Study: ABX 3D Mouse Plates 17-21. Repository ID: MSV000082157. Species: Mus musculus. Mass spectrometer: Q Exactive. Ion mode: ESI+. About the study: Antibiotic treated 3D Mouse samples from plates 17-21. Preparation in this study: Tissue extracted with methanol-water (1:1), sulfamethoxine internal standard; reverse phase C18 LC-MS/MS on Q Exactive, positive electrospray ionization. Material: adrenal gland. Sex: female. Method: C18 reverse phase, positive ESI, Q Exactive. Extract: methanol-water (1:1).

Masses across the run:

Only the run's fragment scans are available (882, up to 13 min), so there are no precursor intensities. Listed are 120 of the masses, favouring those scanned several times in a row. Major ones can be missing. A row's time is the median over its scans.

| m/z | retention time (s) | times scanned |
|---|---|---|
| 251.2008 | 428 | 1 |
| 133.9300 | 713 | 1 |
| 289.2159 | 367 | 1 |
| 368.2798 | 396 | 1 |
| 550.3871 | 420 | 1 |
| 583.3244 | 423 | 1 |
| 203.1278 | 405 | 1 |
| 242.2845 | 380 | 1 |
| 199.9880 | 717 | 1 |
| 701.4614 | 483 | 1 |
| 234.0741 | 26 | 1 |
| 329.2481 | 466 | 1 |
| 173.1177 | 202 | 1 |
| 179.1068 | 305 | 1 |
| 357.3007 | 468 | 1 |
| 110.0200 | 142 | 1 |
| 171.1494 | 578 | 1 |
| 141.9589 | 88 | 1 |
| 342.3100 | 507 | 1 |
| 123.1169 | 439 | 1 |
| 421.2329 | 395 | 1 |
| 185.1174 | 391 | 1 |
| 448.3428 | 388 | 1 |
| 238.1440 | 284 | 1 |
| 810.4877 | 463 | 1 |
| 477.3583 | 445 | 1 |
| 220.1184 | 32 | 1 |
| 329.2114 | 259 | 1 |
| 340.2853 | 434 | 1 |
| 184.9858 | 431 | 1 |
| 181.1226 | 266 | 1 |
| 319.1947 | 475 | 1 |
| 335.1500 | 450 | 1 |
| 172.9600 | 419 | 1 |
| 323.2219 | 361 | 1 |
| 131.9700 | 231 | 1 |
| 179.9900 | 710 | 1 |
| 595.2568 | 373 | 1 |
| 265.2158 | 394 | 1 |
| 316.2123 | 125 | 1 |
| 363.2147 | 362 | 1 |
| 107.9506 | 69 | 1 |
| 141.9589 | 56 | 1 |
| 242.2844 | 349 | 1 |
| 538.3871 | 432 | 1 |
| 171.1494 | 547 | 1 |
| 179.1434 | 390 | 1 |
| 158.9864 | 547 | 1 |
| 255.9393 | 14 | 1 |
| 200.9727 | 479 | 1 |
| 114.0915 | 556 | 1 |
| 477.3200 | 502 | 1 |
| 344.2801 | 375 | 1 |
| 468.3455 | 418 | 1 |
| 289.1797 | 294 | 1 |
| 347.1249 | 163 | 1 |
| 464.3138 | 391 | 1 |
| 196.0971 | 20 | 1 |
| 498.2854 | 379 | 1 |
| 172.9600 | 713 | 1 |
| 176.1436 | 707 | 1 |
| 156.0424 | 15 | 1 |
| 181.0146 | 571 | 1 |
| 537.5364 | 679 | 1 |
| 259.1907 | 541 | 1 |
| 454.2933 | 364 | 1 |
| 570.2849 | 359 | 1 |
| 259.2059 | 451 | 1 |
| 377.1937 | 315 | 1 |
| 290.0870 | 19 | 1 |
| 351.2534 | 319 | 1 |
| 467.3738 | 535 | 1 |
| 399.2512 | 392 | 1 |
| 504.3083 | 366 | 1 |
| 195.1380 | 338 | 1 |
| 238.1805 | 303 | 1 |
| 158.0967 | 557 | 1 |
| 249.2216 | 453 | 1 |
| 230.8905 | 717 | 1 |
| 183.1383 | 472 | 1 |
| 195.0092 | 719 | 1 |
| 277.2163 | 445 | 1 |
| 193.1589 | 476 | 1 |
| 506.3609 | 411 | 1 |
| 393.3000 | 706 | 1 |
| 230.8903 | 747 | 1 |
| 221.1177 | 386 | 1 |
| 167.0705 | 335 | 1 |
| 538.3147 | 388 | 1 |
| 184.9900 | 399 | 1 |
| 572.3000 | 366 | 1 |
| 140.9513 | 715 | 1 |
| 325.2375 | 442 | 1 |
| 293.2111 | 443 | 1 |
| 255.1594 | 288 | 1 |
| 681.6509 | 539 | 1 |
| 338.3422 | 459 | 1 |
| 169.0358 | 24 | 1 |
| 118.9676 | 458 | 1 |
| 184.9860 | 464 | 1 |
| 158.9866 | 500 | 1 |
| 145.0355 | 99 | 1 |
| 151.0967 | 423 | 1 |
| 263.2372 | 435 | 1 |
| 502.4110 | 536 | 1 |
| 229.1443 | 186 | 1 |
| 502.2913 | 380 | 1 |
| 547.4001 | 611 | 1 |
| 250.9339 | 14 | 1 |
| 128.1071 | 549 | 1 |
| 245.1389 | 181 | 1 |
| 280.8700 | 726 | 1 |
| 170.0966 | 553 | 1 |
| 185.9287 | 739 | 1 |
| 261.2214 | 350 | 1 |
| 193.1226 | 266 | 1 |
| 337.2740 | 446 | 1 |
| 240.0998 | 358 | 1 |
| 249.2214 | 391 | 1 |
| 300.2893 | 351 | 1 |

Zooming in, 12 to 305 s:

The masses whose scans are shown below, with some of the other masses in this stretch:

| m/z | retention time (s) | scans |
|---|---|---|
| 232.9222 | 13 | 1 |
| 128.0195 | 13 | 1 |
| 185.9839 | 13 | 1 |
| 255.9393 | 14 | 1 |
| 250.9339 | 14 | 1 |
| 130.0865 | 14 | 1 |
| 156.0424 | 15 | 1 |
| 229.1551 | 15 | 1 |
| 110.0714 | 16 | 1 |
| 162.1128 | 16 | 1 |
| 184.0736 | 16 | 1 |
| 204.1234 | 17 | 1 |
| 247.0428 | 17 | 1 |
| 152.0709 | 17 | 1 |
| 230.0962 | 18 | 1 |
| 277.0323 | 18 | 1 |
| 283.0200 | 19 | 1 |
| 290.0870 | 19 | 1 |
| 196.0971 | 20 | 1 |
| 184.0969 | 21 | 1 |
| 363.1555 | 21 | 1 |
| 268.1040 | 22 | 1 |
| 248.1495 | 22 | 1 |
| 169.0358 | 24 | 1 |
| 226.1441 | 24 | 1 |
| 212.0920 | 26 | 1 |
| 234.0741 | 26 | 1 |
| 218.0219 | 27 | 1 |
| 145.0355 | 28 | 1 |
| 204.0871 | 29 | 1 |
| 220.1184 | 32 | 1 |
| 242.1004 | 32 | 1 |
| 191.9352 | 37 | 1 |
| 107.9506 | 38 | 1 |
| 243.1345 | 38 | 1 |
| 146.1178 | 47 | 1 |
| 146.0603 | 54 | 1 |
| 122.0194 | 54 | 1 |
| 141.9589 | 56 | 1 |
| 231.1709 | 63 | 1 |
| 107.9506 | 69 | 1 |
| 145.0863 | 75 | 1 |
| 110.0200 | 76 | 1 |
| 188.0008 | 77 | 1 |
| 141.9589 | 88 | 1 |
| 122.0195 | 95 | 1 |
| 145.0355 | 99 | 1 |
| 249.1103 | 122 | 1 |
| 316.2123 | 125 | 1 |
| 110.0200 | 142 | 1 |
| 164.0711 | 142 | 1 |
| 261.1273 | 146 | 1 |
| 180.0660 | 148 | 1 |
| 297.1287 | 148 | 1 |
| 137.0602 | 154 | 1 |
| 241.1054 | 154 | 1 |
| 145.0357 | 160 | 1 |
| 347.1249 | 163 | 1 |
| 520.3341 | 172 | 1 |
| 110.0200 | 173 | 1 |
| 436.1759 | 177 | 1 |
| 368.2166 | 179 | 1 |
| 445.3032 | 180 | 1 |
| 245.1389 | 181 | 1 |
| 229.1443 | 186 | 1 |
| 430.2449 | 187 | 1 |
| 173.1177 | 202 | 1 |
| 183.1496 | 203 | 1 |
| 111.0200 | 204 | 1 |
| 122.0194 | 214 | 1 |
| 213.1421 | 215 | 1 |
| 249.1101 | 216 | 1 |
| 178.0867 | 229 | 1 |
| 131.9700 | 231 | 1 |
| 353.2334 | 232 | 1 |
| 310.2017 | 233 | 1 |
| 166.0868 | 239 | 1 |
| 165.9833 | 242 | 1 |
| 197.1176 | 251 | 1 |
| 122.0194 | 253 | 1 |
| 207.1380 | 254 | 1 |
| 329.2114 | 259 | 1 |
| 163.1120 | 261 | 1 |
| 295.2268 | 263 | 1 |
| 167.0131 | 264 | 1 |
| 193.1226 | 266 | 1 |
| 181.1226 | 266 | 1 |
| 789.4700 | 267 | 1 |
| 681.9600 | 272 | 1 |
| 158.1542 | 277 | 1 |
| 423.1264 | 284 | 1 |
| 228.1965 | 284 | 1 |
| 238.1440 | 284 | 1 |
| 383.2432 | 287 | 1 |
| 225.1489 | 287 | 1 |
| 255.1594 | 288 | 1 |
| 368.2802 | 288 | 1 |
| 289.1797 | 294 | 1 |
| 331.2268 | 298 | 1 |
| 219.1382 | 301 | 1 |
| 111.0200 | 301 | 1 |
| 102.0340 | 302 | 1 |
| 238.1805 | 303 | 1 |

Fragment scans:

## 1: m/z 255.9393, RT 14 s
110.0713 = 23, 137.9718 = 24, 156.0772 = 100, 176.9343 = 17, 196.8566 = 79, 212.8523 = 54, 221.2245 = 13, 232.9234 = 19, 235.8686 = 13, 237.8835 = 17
Likely inorganic or metal-containing ion. Estimated probability 0.65.

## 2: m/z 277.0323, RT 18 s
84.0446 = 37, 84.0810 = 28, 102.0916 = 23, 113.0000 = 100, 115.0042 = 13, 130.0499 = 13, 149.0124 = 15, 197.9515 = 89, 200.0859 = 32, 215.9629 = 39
Small ions: 130.0499 C5H8NO3+, 84.0446 C4H6NO+. Often a marker: 84.0446 (glutamate or glutamine fragment); isomers are possible.

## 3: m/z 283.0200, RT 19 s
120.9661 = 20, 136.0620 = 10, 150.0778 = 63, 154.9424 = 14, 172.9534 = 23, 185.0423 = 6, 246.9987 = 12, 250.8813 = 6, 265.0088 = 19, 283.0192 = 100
Likely formula C6H13O9P ([M+Na]+, ion C6H13NaO9P+).

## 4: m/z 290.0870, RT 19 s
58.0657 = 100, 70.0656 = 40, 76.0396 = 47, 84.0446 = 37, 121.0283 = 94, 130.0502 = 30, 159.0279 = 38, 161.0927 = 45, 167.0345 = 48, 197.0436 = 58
Tentative composition C10H13N5NaO4+. Another ion of the same compound would help confirm this. Estimated probability 0.52.
Assigned peaks:
58.0657 C3H8N+
70.0656 C4H8N+
76.0396 C2H6NO2+
84.0446 C4H6NO+
121.0283 C7H5O2+ (C3H8N5NaO2 lost)
130.0502 C5H8NO3+ (C5H5N4NaO lost)
159.0279 C5H4N4NaO+ (C5H9NO3 lost)
197.0436 C8H6N4NaO+ (C2H7NO3 lost)

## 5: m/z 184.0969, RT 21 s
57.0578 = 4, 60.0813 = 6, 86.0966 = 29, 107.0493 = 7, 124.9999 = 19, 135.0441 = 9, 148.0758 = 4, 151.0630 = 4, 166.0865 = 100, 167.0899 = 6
Formula C9H13NO3, ion [M+H]+. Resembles Epinephrine (CNCC(O)c1ccc(O)c(O)c1) but not peak for peak; possibly an isomer.
Assigned peaks:
107.0493 C7H7O+ (C2H7NO2 lost)
135.0441 C8H7O2+
148.0758 C9H10NO+ (2 H2O lost)
166.0865 C9H12NO2+ (H2O lost)

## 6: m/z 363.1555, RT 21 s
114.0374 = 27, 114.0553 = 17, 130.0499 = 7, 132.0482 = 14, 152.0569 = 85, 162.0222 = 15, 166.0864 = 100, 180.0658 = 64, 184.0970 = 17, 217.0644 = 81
[2M+H]+ of C9H11NO3; best candidate, uncertain: Tyrosine, NC(Cc1ccc(O)cc1)C(=O)O. Another ion of the same compound would help confirm this. Estimated probability 0.69.
Assigned peaks:
114.0553 C5H8NO2+
130.0499 C5H8NO3+
166.0864 C9H12NO2+ (C9H11NO4 lost)
180.0658 C9H10NO3+ (C9H13NO3 lost)
184.0970 C9H14NO3+ (C9H9NO3 lost)
217.0644 C16H9O+

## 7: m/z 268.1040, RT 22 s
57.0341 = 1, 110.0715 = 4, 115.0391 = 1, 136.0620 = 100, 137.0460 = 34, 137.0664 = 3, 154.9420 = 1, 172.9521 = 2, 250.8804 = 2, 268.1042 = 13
C10H13N5O4, seen as [M+H]+; assigned to Adenosine, Nc1ncnc2c1ncn2C1OC(CO)C(O)C1O. Estimated probability 0.92.
Candidates for C10H13N5O4 [M+H]+, with the chance of each:
Adenosine, Nc1ncnc2c1ncn2C1OC(CO)C(O)C1O: 0.92
other: 0.08
Assigned peaks:
110.0715 C5H8N3+ (C5H6N2O4 lost)
136.0620 C5H6N5+ protonated adenine
137.0460 C5H5N4O+ (C5H9NO3 lost)
268.1042 C10H14N5O4+ precursor

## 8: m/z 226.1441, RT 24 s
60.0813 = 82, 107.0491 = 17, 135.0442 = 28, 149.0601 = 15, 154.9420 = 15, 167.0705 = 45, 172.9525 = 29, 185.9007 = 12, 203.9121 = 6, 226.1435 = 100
Likely formula C12H20NO3 ([M]+, ion C12H20NO3+). Estimated probability 0.89.
Candidates for C12H20NO3 [M]+, with the chance of each:
COc1cc(C(O)C[N+](C)(C)C)ccc1O (in silico): 0.17
COc1ccc(C(O)C[N+](C)(C)C)cc1O (in silico): 0.05
other: 0.78
Assigned peaks:
60.0813 C3H10N+ (C9H10O3 lost)
107.0491 C7H7O+ (C5H13NO2 lost)
149.0601 C9H9O2+
167.0705 C9H11O3+ (C3H9N lost)
226.1435 C12H20NO3+ precursor

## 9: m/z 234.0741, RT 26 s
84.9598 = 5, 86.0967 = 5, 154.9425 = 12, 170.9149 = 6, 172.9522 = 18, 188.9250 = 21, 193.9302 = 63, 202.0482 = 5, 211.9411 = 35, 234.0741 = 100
Likely inorganic or metal-containing ion. Estimated probability 0.80.

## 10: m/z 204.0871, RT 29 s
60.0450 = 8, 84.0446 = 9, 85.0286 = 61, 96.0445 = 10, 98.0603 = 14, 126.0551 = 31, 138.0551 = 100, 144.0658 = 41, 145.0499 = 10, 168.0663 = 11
[M+H-H2O]+ of C8H15NO6; best candidate, uncertain: N-acetylglucosamine, CC(=O)NC1C(O)OC(CO)C(O)C1O. Estimated probability 0.57.
Candidates, with the chance of each:
N-acetylglucosamine, CC(=O)NC1C(O)OC(CO)C(O)C1O as [M+H-H2O]+: 0.57
N-Acetyl-glucopyranosylamine, CC(=O)NC1OC(CO)C(O)C(O)C1O as [M+H-H2O]+: 0.09
CC1=NC2C(O1)OC(CO)C(O)C2O as [M+H]+: 0.03
other: 0.31
Assigned peaks:
60.0450 C2H6NO+ (C6H8O4 lost)
84.0446 C4H6NO+ (C4H8O4 lost)
85.0286 C4H5O2+ (C4H9NO3 lost)
96.0445 C5H6NO+ (C3H8O4 lost)
98.0603 C5H8NO+ (C3H6O4 lost)
126.0551 C6H8NO2+ (C2H6O3 lost)
138.0551 C7H8NO2+
144.0658 C6H10NO3+ (C2H4O2 lost)
145.0499 C6H9O4+ (C2H5NO lost)
168.0663 C8H10NO3+ (2 H2O lost)

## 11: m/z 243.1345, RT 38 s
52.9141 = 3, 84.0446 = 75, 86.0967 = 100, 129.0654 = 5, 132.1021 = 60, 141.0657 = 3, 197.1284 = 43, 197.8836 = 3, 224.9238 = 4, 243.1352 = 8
Ion formula C11H19N2O4+; adduct and structure open. Estimated probability 1.00.
Assigned peaks:
84.0446 C4H6NO+ (C7H13NO3 lost)
86.0967 C5H12N+ (C6H7NO4 lost)
129.0654 C5H9N2O2+ (C6H10O2 lost)
132.1021 C6H14NO2+ (C5H5NO2 lost)
197.1284 C10H17N2O2+ (CH2O2 lost)
243.1352 C11H19N2O4+ precursor

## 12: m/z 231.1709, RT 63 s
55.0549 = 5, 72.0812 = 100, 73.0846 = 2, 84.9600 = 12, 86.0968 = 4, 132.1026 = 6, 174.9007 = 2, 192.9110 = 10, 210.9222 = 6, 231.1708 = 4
Likely formula C11H22N2O3 ([M+H]+, ion C11H23N2O3+). This scan alone may not settle the call. Estimated probability 0.90.
Assigned peaks:
55.0549 C4H7+ (C7H16N2O3 lost)
72.0812 C4H10N+ (C7H13NO3 lost)
86.0968 C5H12N+ (C6H11NO3 lost)
132.1026 C6H14NO2+ (C5H9NO lost)
231.1708 C11H23N2O3+ precursor

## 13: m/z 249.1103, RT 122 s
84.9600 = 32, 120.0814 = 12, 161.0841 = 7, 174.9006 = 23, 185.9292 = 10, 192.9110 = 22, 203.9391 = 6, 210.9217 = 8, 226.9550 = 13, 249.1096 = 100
Likely inorganic or metal-containing ion. Estimated probability 0.80.

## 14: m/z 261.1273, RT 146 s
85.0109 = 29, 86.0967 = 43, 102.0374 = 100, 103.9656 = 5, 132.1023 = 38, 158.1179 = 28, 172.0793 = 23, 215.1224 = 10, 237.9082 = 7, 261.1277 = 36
Likely formula C11H20N2O3S ([M+H]+, ion C11H21N2O3S+). Estimated probability 0.99.
Assigned peaks:
85.0109 C4H5S+ (C7H16N2O3 lost)
86.0967 C5H12N+ (C6H9NO3S lost)
102.0374 C4H8NS+ (C7H13NO3 lost)
132.1023 C6H14NO2+ (C5H7NOS lost)
158.1179 C8H16NO2+ (C3H5NOS lost)
172.0793 C8H14NOS+ (C3H7NO2 lost)
215.1224 C10H19N2OS+ (CH2O2 lost)
261.1277 C11H21N2O3S+ precursor

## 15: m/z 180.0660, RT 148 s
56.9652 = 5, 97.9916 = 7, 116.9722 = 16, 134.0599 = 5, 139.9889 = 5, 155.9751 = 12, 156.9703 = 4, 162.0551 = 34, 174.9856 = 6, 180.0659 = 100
Likely formula C9H9NO3 ([M+H]+, ion C9H10NO3+).

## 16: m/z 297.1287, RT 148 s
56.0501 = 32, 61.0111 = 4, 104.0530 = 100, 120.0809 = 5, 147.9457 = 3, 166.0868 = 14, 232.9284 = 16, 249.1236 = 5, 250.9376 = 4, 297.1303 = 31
[M+H]+ of C14H20N2O3S: H-Met-Phe-OH, CSCCC(N)C(=O)NC(Cc1ccccc1)C(=O)O, or an isomer much like it. Estimated probability 0.97.
Assigned peaks:
56.0501 C3H6N+
61.0111 C2H5S+
104.0530 C4H10NS+ (C10H11NO3 lost)
120.0809 C8H10N+ (C6H11NO3S lost)
166.0868 C9H12NO2+ (C5H9NOS lost)
249.1236 C13H17N2O3+ (CH4S lost)
297.1303 C14H21N2O3S+ precursor

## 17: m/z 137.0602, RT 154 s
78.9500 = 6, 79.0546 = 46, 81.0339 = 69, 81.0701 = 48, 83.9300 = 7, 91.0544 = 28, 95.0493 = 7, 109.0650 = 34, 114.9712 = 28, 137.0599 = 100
Ion formula C8H9O2+; adduct and structure open. Estimated probability 1.00.
Candidates, with the chance of each:
alpha-Methyl-2-furanacrolein, CC(C=O)=Cc1ccco1 as [M+H]+: 0.12
Furfuryl propionate, CCC(=O)OCc1ccco1 as [M+H-H2O]+: 0.04
3-(3-Furanyl)-2-methyl-2-propenal, CC(C=O)=Cc1ccoc1 as [M+H]+: 0.03
other: 0.81
Assigned peaks:
79.0546 C6H7+ (C2H2O2 lost)
81.0339 C5H5O+ (C3H4O lost)
81.0701 C6H9+ (C2O2 lost)
91.0544 C7H7+ (CH2O2 lost)
95.0493 C6H7O+ (C2H2O lost)
109.0650 C7H9O+ (CO lost)
137.0599 C8H9O2+ precursor

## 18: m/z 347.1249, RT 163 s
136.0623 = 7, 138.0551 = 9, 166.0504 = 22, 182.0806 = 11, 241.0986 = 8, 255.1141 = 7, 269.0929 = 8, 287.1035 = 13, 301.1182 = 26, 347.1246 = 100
Tentative composition C17H19N2O6+. Estimated probability 0.57.
Candidates for C17H18N2O6 [M+H]+, with the chance of each:
O=Cc1cc(CCC(=O)O)c(Cc2[nH]c(C=O)cc2CCC(=O)O)[nH]1: 0.13
other: 0.87
Assigned peaks:
138.0551 C7H8NO2+
166.0504 C8H8NO3+ (C9H11NO3 lost)
182.0806 C9H12NO3+ (C8H7NO3 lost)
255.1141 C15H15N2O2+ (C2H4O4 lost)
269.0929 C15H13N2O3+ (C2H6O3 lost)
287.1035 C15H15N2O4+ (C2H4O2 lost)
301.1182 C16H17N2O4+ (CH2O2 lost)
347.1246 C17H19N2O6+ precursor

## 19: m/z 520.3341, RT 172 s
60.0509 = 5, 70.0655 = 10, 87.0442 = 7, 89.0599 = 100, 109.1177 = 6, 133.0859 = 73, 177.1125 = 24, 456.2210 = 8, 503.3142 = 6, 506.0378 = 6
Ion formula C22H50NO12+; adduct and structure open. Estimated probability 0.98.
Assigned peaks:
87.0442 C4H7O2+
89.0599 C4H9O2+
133.0859 C6H13O3+
177.1125 C8H17O4+

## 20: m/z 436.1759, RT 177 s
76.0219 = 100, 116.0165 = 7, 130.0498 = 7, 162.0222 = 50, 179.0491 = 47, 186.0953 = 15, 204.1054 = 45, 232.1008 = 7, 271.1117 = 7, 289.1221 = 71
Likely formula C17H29N3O8S ([M+H]+, ion C17H30N3O8S+). Estimated probability 0.95.
Assigned peaks:
76.0219 C2H6NS+
116.0165 C4H6NOS+
130.0498 C5H8NO3+
162.0222 C5H8NO3S+
186.0953 C9H16NOS+
204.1054 C9H18NO2S+
232.1008 C10H18NO3S+
271.1117 C12H19N2O3S+ (C5H11NO5 lost)
289.1221 C12H21N2O4S+ (C5H9NO4 lost)

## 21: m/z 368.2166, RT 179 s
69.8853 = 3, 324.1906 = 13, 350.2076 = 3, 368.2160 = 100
Likely formula C16H31N3O5 ([M+Na]+, ion C16H31N3NaO5+). Estimated probability 0.91. Class: Polypeptides. Another ion of the same compound would help confirm this.
Assigned peaks:
324.1906 C14H27N3NaO4+ (C2H4O lost)
368.2160 C16H31N3NaO5+ precursor

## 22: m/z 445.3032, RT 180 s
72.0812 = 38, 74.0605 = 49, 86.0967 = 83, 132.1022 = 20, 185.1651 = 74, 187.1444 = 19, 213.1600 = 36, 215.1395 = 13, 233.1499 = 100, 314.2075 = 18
Likely formula C21H40N4O6 ([M+H]+, ion C21H41N4O6+). Estimated probability 0.99.
Assigned peaks:
72.0812 C4H10N+
74.0605 C3H8NO+
86.0967 C5H12N+
132.1022 C6H14NO2+
185.1651 C10H21N2O+
187.1444 C9H19N2O2+
213.1600 C11H21N2O2+
215.1395 C10H19N2O3+
233.1499 C10H21N2O4+
314.2075 C15H28N3O4+ (C6H13NO2 lost)

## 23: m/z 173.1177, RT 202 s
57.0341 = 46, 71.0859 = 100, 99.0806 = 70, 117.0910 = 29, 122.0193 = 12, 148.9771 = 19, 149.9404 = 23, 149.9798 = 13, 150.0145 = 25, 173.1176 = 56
Tentative composition C9H17O3+. The call may need more than this one scan. Estimated probability 0.54.
Candidates, with the chance of each:
[(2R)-2,3-dihydroxypropyl] hexanoate, CCCCCC(=O)OCC(O)CO as [M+H-H2O]+: 0.13
oxiran-2-ylmethyl hexanoate, CCCCCC(=O)OCC1CO1 as [M+H]+: 0.03
other: 0.84
Assigned peaks:
57.0341 C3H5O+ (C6H12O2 lost)
71.0859 C5H11+ (C4H6O3 lost)
99.0806 C6H11O+ (C3H6O2 lost)
117.0910 C6H13O2+ (C3H4O lost)
173.1176 C9H17O3+ precursor

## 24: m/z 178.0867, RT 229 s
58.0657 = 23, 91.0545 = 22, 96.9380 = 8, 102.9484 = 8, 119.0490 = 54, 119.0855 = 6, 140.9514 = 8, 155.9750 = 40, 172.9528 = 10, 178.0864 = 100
Ion formula C10H12NO2+; adduct and structure open. Estimated probability 0.99.
Assigned peaks:
58.0657 C3H8N+ (C7H4O2 lost)
91.0545 C7H7+ (C3H5NO2 lost)
119.0490 C8H7O+ (C2H5NO lost)
119.0855 C9H11+ (CHNO2 lost)
178.0864 C10H12NO2+ precursor

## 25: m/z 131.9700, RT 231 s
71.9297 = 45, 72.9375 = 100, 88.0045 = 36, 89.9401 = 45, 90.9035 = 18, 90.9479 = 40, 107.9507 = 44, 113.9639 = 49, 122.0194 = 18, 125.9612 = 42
Likely inorganic or metal-containing ion. Estimated probability 0.80.

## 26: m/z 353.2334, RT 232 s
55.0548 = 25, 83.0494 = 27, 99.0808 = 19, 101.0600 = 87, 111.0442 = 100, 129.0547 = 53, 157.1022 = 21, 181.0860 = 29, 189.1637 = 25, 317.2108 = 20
Ion formula C20H33O5+; adduct and structure open. Estimated probability 1.00.
Assigned peaks:
55.0548 C4H7+
83.0494 C5H7O+
99.0808 C6H11O+
101.0600 C5H9O2+
111.0442 C6H7O2+
129.0547 C6H9O3+
157.1022 C12H13+
181.0860 C10H13O3+ (C10H20O2 lost)
189.1637 C14H21+ (C6H12O5 lost)
317.2108 C20H29O3+ (2 H2O lost)

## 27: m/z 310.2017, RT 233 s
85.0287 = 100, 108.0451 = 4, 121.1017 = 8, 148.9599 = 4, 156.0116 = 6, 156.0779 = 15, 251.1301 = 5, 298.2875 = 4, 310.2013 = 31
Ion formula C17H28NO4+; adduct and structure open. Estimated probability 0.94.
Assigned peaks:
85.0287 C4H5O2+
108.0451 C6H6NO+
121.1017 C9H13+ (C8H15NO4 lost)
310.2013 C17H28NO4+ precursor

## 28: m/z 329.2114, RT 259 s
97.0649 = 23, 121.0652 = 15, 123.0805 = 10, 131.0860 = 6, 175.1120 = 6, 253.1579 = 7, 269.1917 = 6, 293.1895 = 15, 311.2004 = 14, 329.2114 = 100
Ion formula C21H29O3+; adduct and structure open. Estimated probability 1.00.
Assigned peaks:
97.0649 C6H9O+
121.0652 C8H9O+
123.0805 C8H11O+
131.0860 C10H11+ (C11H18O3 lost)
175.1120 C12H15O+ (C9H14O2 lost)
293.1895 C21H25O+ (2 H2O lost)
311.2004 C21H27O2+ (H2O lost)
329.2114 C21H29O3+ precursor

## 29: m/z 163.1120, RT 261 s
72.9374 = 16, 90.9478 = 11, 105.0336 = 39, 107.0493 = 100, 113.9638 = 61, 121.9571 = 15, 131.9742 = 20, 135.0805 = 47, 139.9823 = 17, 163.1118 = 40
Ion formula C11H15O+; adduct and structure open. Estimated probability 0.99.
Assigned peaks:
105.0336 C7H5O+ (C4H10 lost)
107.0493 C7H7O+ (C4H8 lost)
135.0805 C9H11O+ (C2H4 lost)
163.1118 C11H15O+ precursor

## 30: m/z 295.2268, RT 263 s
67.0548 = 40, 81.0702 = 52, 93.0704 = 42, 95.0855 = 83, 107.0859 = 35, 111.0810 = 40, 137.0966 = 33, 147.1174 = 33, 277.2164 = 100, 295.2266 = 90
Ion formula C18H31O3+; adduct and structure open. Estimated probability 1.00.
Assigned peaks:
67.0548 C5H7+
81.0702 C6H9+
93.0704 C7H9+
95.0855 C7H11+
107.0859 C8H11+ (C10H20O3 lost)
111.0810 C7H11O+ (C11H20O2 lost)
137.0966 C9H13O+ (C9H18O2 lost)
147.1174 C11H15+ (C7H16O3 lost)
277.2164 C18H29O2+ (H2O lost)
295.2266 C18H31O3+ precursor

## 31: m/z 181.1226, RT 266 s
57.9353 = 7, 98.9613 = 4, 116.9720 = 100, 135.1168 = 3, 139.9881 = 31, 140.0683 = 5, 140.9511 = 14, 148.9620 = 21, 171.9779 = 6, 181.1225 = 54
Tentative composition C11H17O2+. Another ion of the same compound would help confirm this. Some main peaks are unassigned, so the spectrum may be mixed.

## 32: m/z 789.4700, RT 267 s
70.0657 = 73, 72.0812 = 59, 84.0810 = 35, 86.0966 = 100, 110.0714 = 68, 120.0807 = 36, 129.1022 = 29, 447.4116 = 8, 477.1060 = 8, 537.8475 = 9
Small ions: 129.1022 C6H13N2O+, 120.0807 C8H10N+, 110.0714 C5H8N3+, 86.0966 C5H12N+, 84.0810 C5H10N+, 72.0812 C4H10N+, 70.0657 C4H8N+. Often a marker: 120.0807 (phenylalanine immonium), 110.0714 (histidine immonium), 86.0966 (leucine or isoleucine immonium); isomers are possible.

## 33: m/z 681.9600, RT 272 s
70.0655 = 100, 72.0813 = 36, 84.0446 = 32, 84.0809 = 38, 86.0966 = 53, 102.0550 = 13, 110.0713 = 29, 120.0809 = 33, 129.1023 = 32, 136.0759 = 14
Small ions: 136.0759 C8H10NO+, 129.1023 C6H13N2O+, 120.0809 C8H10N+, 110.0713 C5H8N3+, 102.0550 C4H8NO2+, 86.0966 C5H12N+, 84.0809 C5H10N+, 84.0446 C4H6NO+, 72.0813 C4H10N+, 70.0655 C4H8N+. Often a marker: 120.0809 (phenylalanine immonium), 110.0713 (histidine immonium), 86.0966 (leucine or isoleucine immonium); isomers are possible.

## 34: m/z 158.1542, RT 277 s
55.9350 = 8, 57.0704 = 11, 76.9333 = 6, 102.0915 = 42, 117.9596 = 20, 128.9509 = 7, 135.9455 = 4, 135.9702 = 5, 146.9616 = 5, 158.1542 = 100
Likely formula C9H19NO ([M+H]+, ion C9H20NO+). Estimated probability 0.93.
Assigned peaks:
57.0704 C4H9+ (C5H11NO lost)
102.0915 C5H12NO+ (C4H8 lost)
158.1542 C9H20NO+ precursor

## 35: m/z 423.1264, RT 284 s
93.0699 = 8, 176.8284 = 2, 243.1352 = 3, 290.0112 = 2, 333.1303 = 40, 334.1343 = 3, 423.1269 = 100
Likely formula C18H24O10 ([M+Na]+, ion C18H24NaO10+). Estimated probability 0.97.
Assigned peaks:
93.0699 C7H9+
243.1352 C14H20NaO2+ (C4H4O8 lost)
333.1303 C16H22NaO6+ (C2H2O4 lost)
423.1269 C18H24NaO10+ precursor

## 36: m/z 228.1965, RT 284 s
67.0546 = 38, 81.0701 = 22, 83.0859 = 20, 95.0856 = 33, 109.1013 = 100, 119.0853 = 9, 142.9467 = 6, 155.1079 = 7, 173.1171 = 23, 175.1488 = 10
Ion formula C13H26NO2+; adduct and structure open. Estimated probability 1.00.
Assigned peaks:
67.0546 C5H7+ (C8H19NO2 lost)
81.0701 C6H9+ (C7H17NO2 lost)
83.0859 C6H11+ (C7H15NO2 lost)
95.0856 C7H11+ (C6H15NO2 lost)
109.1013 C8H13+ (C5H13NO2 lost)
119.0853 C9H11+
155.1079 C9H15O2+ (C4H11N lost)
175.1488 C13H19+ (2 H2O + NH3 lost)

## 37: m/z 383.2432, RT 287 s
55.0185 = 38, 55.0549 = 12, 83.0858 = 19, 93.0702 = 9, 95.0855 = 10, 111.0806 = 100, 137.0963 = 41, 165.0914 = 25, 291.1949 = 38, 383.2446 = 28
Ion formula C21H35O6+; adduct and structure open. Estimated probability 0.95.
Assigned peaks:
55.0185 C3H3O+
55.0549 C4H7+
83.0858 C6H11+
93.0702 C7H9+
95.0855 C7H11+
111.0806 C7H11O+
137.0963 C9H13O+
165.0914 C10H13O2+
291.1949 C18H27O3+ (C3H8O3 lost)
383.2446 C21H35O6+ precursor

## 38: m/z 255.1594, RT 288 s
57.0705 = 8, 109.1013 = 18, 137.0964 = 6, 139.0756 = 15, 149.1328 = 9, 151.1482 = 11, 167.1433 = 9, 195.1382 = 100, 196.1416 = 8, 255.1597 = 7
Likely formula C14H22O4 ([M+H]+, ion C14H23O4+). Estimated probability 0.90.
Assigned peaks:
57.0705 C4H9+ (C10H14O4 lost)
109.1013 C8H13+ (C6H10O4 lost)
137.0964 C9H13O+ (C5H10O3 lost)
139.0756 C8H11O2+ (C6H12O2 lost)
149.1328 C11H17+ (C3H6O4 lost)
151.1482 C11H19+ (C3H4O4 lost)
167.1433 C11H19O+ (C3H4O3 lost)
195.1382 C12H19O2+ (C2H4O2 lost)
255.1597 C14H23O4+ precursor

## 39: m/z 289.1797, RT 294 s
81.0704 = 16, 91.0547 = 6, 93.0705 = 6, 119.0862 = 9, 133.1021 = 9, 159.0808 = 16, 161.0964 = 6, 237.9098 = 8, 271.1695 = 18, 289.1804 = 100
Ion formula C18H25O3+; adduct and structure open. Estimated probability 1.00.
Assigned peaks:
81.0704 C6H9+
91.0547 C7H7+ (C11H18O3 lost)
93.0705 C7H9+ (C11H16O3 lost)
119.0862 C9H11+ (C9H14O3 lost)
133.1021 C10H13+ (C8H12O3 lost)
159.0808 C11H11O+ (C7H14O2 lost)
161.0964 C11H13O+ (C7H12O2 lost)
271.1695 C18H23O2+ (H2O lost)
289.1804 C18H25O3+ precursor

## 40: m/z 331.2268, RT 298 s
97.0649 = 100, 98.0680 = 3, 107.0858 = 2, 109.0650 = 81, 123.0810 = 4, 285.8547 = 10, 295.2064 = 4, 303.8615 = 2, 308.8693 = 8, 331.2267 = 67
Putatively 21-hydroxyprogesterone64-85-7 (C21H30O3, [M+H]+): CC12CCC(=O)C=C1CCC1C2CCC2(C)C(C(=O)CO)CCC12.
Assigned peaks:
97.0649 C6H9O+
107.0858 C8H11+
109.0650 C7H9O+
123.0810 C8H11O+
295.2064 C21H27O+ (2 H2O lost)
331.2267 C21H31O3+ precursor

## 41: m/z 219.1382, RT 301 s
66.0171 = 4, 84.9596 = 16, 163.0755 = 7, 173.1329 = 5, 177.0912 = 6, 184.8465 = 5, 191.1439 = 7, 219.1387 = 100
Ion formula C14H19O2+; adduct and structure open.

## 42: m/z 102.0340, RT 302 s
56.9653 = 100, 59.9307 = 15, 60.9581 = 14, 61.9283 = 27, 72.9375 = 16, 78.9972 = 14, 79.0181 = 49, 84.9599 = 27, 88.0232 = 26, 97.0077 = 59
Not annotated.

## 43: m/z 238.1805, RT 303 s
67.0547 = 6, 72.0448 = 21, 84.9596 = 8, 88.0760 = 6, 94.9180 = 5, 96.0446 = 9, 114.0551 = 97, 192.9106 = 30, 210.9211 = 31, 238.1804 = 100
Ion formula C14H24NO2+; adduct and structure open. Estimated probability 0.99.
Assigned peaks:
67.0547 C5H7+ (C9H17NO2 lost)
72.0448 C3H6NO+ (C11H18O lost)
88.0760 C4H10NO+ (C10H14O lost)
96.0446 C5H6NO+ (C9H18O lost)
114.0551 C5H8NO2+ (C9H16 lost)
238.1804 C14H24NO2+ precursor

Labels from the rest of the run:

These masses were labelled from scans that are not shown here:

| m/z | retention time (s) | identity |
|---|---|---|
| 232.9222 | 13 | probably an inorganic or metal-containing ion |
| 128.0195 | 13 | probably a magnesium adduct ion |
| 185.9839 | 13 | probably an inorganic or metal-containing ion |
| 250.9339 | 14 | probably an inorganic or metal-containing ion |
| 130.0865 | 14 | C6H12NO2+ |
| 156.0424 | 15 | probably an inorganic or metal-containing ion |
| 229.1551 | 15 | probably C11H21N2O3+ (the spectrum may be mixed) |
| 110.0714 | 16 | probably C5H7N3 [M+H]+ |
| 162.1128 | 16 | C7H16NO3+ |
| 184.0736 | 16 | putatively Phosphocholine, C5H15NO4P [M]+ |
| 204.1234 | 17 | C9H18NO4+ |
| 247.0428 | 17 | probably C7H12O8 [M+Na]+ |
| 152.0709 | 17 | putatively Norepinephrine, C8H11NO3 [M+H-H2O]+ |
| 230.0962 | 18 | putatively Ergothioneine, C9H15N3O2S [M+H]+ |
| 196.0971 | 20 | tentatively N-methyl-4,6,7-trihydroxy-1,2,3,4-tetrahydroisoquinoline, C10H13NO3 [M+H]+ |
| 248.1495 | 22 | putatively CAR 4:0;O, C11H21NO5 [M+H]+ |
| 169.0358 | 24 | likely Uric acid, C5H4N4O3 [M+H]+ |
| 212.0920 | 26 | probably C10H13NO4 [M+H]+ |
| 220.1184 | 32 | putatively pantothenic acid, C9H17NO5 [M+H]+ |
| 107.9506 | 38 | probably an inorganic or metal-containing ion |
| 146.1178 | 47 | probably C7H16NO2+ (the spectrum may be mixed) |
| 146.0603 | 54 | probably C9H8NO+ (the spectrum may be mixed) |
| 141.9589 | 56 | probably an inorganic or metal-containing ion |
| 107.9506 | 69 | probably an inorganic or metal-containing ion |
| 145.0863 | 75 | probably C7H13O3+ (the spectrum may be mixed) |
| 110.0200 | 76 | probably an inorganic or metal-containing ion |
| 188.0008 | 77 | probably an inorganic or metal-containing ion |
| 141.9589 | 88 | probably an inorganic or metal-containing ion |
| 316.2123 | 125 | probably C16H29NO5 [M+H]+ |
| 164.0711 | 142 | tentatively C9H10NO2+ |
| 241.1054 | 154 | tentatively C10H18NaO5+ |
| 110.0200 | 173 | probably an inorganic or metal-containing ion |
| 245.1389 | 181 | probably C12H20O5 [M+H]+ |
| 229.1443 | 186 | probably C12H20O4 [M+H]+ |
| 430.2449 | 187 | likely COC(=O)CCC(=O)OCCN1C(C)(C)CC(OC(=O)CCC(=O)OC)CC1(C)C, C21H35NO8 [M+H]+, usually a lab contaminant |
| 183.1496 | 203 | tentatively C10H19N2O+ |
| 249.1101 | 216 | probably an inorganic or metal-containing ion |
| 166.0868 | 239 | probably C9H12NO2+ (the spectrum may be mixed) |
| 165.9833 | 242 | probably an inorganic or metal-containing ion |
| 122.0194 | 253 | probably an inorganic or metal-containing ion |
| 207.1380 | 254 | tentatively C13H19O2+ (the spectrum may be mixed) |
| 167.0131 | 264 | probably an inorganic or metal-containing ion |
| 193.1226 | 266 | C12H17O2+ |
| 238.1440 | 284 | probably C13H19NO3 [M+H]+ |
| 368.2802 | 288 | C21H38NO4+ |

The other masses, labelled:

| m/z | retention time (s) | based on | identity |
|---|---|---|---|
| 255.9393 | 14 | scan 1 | probably an inorganic or metal-containing ion |
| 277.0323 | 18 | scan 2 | unknown |
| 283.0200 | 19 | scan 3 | probably C6H13O9P [M+Na]+ |
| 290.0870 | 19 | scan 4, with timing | probably [M+Na]+ of the molecule that gives 268.1040 (Adenosine) |
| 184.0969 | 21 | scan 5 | tentatively Epinephrine or an isomer, C9H13NO3 [M+H]+ |
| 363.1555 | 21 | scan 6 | tentatively Tyrosine, C9H11NO3 [2M+H]+ |
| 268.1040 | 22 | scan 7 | Adenosine, C10H13N5O4 [M+H]+ |
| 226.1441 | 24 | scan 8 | probably C12H20NO3 [M]+ |
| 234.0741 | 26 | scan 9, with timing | probably [M+Na]+ of the molecule that gives 212.0920 (C10H13NO4) |
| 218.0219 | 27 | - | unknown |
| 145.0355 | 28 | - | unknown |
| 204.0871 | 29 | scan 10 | tentatively N-acetylglucosamine, C8H15NO6 [M+H-H2O]+ |
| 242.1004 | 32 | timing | probably [M+Na]+ of the molecule that gives 220.1184 (putatively pantothenic acid) |
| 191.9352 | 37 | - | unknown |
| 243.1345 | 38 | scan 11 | C11H19N2O4+ |
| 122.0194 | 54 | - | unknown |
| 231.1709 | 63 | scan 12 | probably C11H22N2O3 [M+H]+ |
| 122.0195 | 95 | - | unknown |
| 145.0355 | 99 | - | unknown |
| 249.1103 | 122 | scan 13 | probably an inorganic or metal-containing ion |
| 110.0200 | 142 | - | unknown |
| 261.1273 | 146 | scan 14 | probably C11H20N2O3S [M+H]+ |
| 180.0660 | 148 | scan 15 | probably C9H9NO3 [M+H]+ |
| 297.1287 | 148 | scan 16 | H-Met-Phe-OH or an isomer, C14H20N2O3S [M+H]+ |
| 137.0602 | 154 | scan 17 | C8H9O2+ |
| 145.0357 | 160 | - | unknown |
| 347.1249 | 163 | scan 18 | tentatively C17H19N2O6+ |
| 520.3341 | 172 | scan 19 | C22H50NO12+ |
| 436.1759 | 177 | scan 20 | probably C17H29N3O8S [M+H]+ |
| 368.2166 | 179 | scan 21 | probably C16H31N3O5 [M+Na]+ |
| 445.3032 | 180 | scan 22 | probably C21H40N4O6 [M+H]+ |
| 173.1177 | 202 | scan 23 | tentatively C9H17O3+ |
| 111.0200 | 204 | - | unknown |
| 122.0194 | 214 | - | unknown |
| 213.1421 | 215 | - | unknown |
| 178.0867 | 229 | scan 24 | C10H12NO2+ |
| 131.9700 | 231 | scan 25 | probably an inorganic or metal-containing ion |
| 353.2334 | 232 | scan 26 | C20H33O5+ |
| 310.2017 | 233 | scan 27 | C17H28NO4+ |
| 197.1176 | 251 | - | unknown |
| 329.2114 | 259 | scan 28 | C21H29O3+ |
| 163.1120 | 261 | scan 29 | C11H15O+ |
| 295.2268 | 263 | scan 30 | C18H31O3+ |
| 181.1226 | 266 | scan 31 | tentatively C11H17O2+ (the spectrum may be mixed) |
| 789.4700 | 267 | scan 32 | unknown |
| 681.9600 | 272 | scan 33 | unknown |
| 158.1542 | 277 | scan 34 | probably C9H19NO [M+H]+ |
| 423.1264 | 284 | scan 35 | probably C18H24O10 [M+Na]+ |
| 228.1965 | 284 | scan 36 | C13H26NO2+ |
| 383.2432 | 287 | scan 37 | C21H35O6+ |
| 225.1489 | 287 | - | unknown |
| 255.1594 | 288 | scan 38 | probably C14H22O4 [M+H]+ |
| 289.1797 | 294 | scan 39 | C18H25O3+ |
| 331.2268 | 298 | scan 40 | putatively 21-hydroxyprogesterone64-85-7, C21H30O3 [M+H]+ |
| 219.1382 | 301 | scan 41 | probably C14H19O2+ |
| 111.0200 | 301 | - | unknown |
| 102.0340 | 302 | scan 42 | unknown |
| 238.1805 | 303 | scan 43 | C14H24NO2+ |

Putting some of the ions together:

- At 22 s, 2 masses probably come from one molecule, Adenosine (C10H13N5O4): 268.1040 [M+H]+ and 290.0870 [M+Na]+.
- At 26 s, 2 masses probably come from one molecule, C10H13NO4: 212.0920 [M+H]+ and 234.0741 [M+Na]+.
- At 32 s, 2 masses probably come from one molecule, putatively pantothenic acid (C9H17NO5): 220.1184 [M+H]+ and 242.1004 [M+Na]+.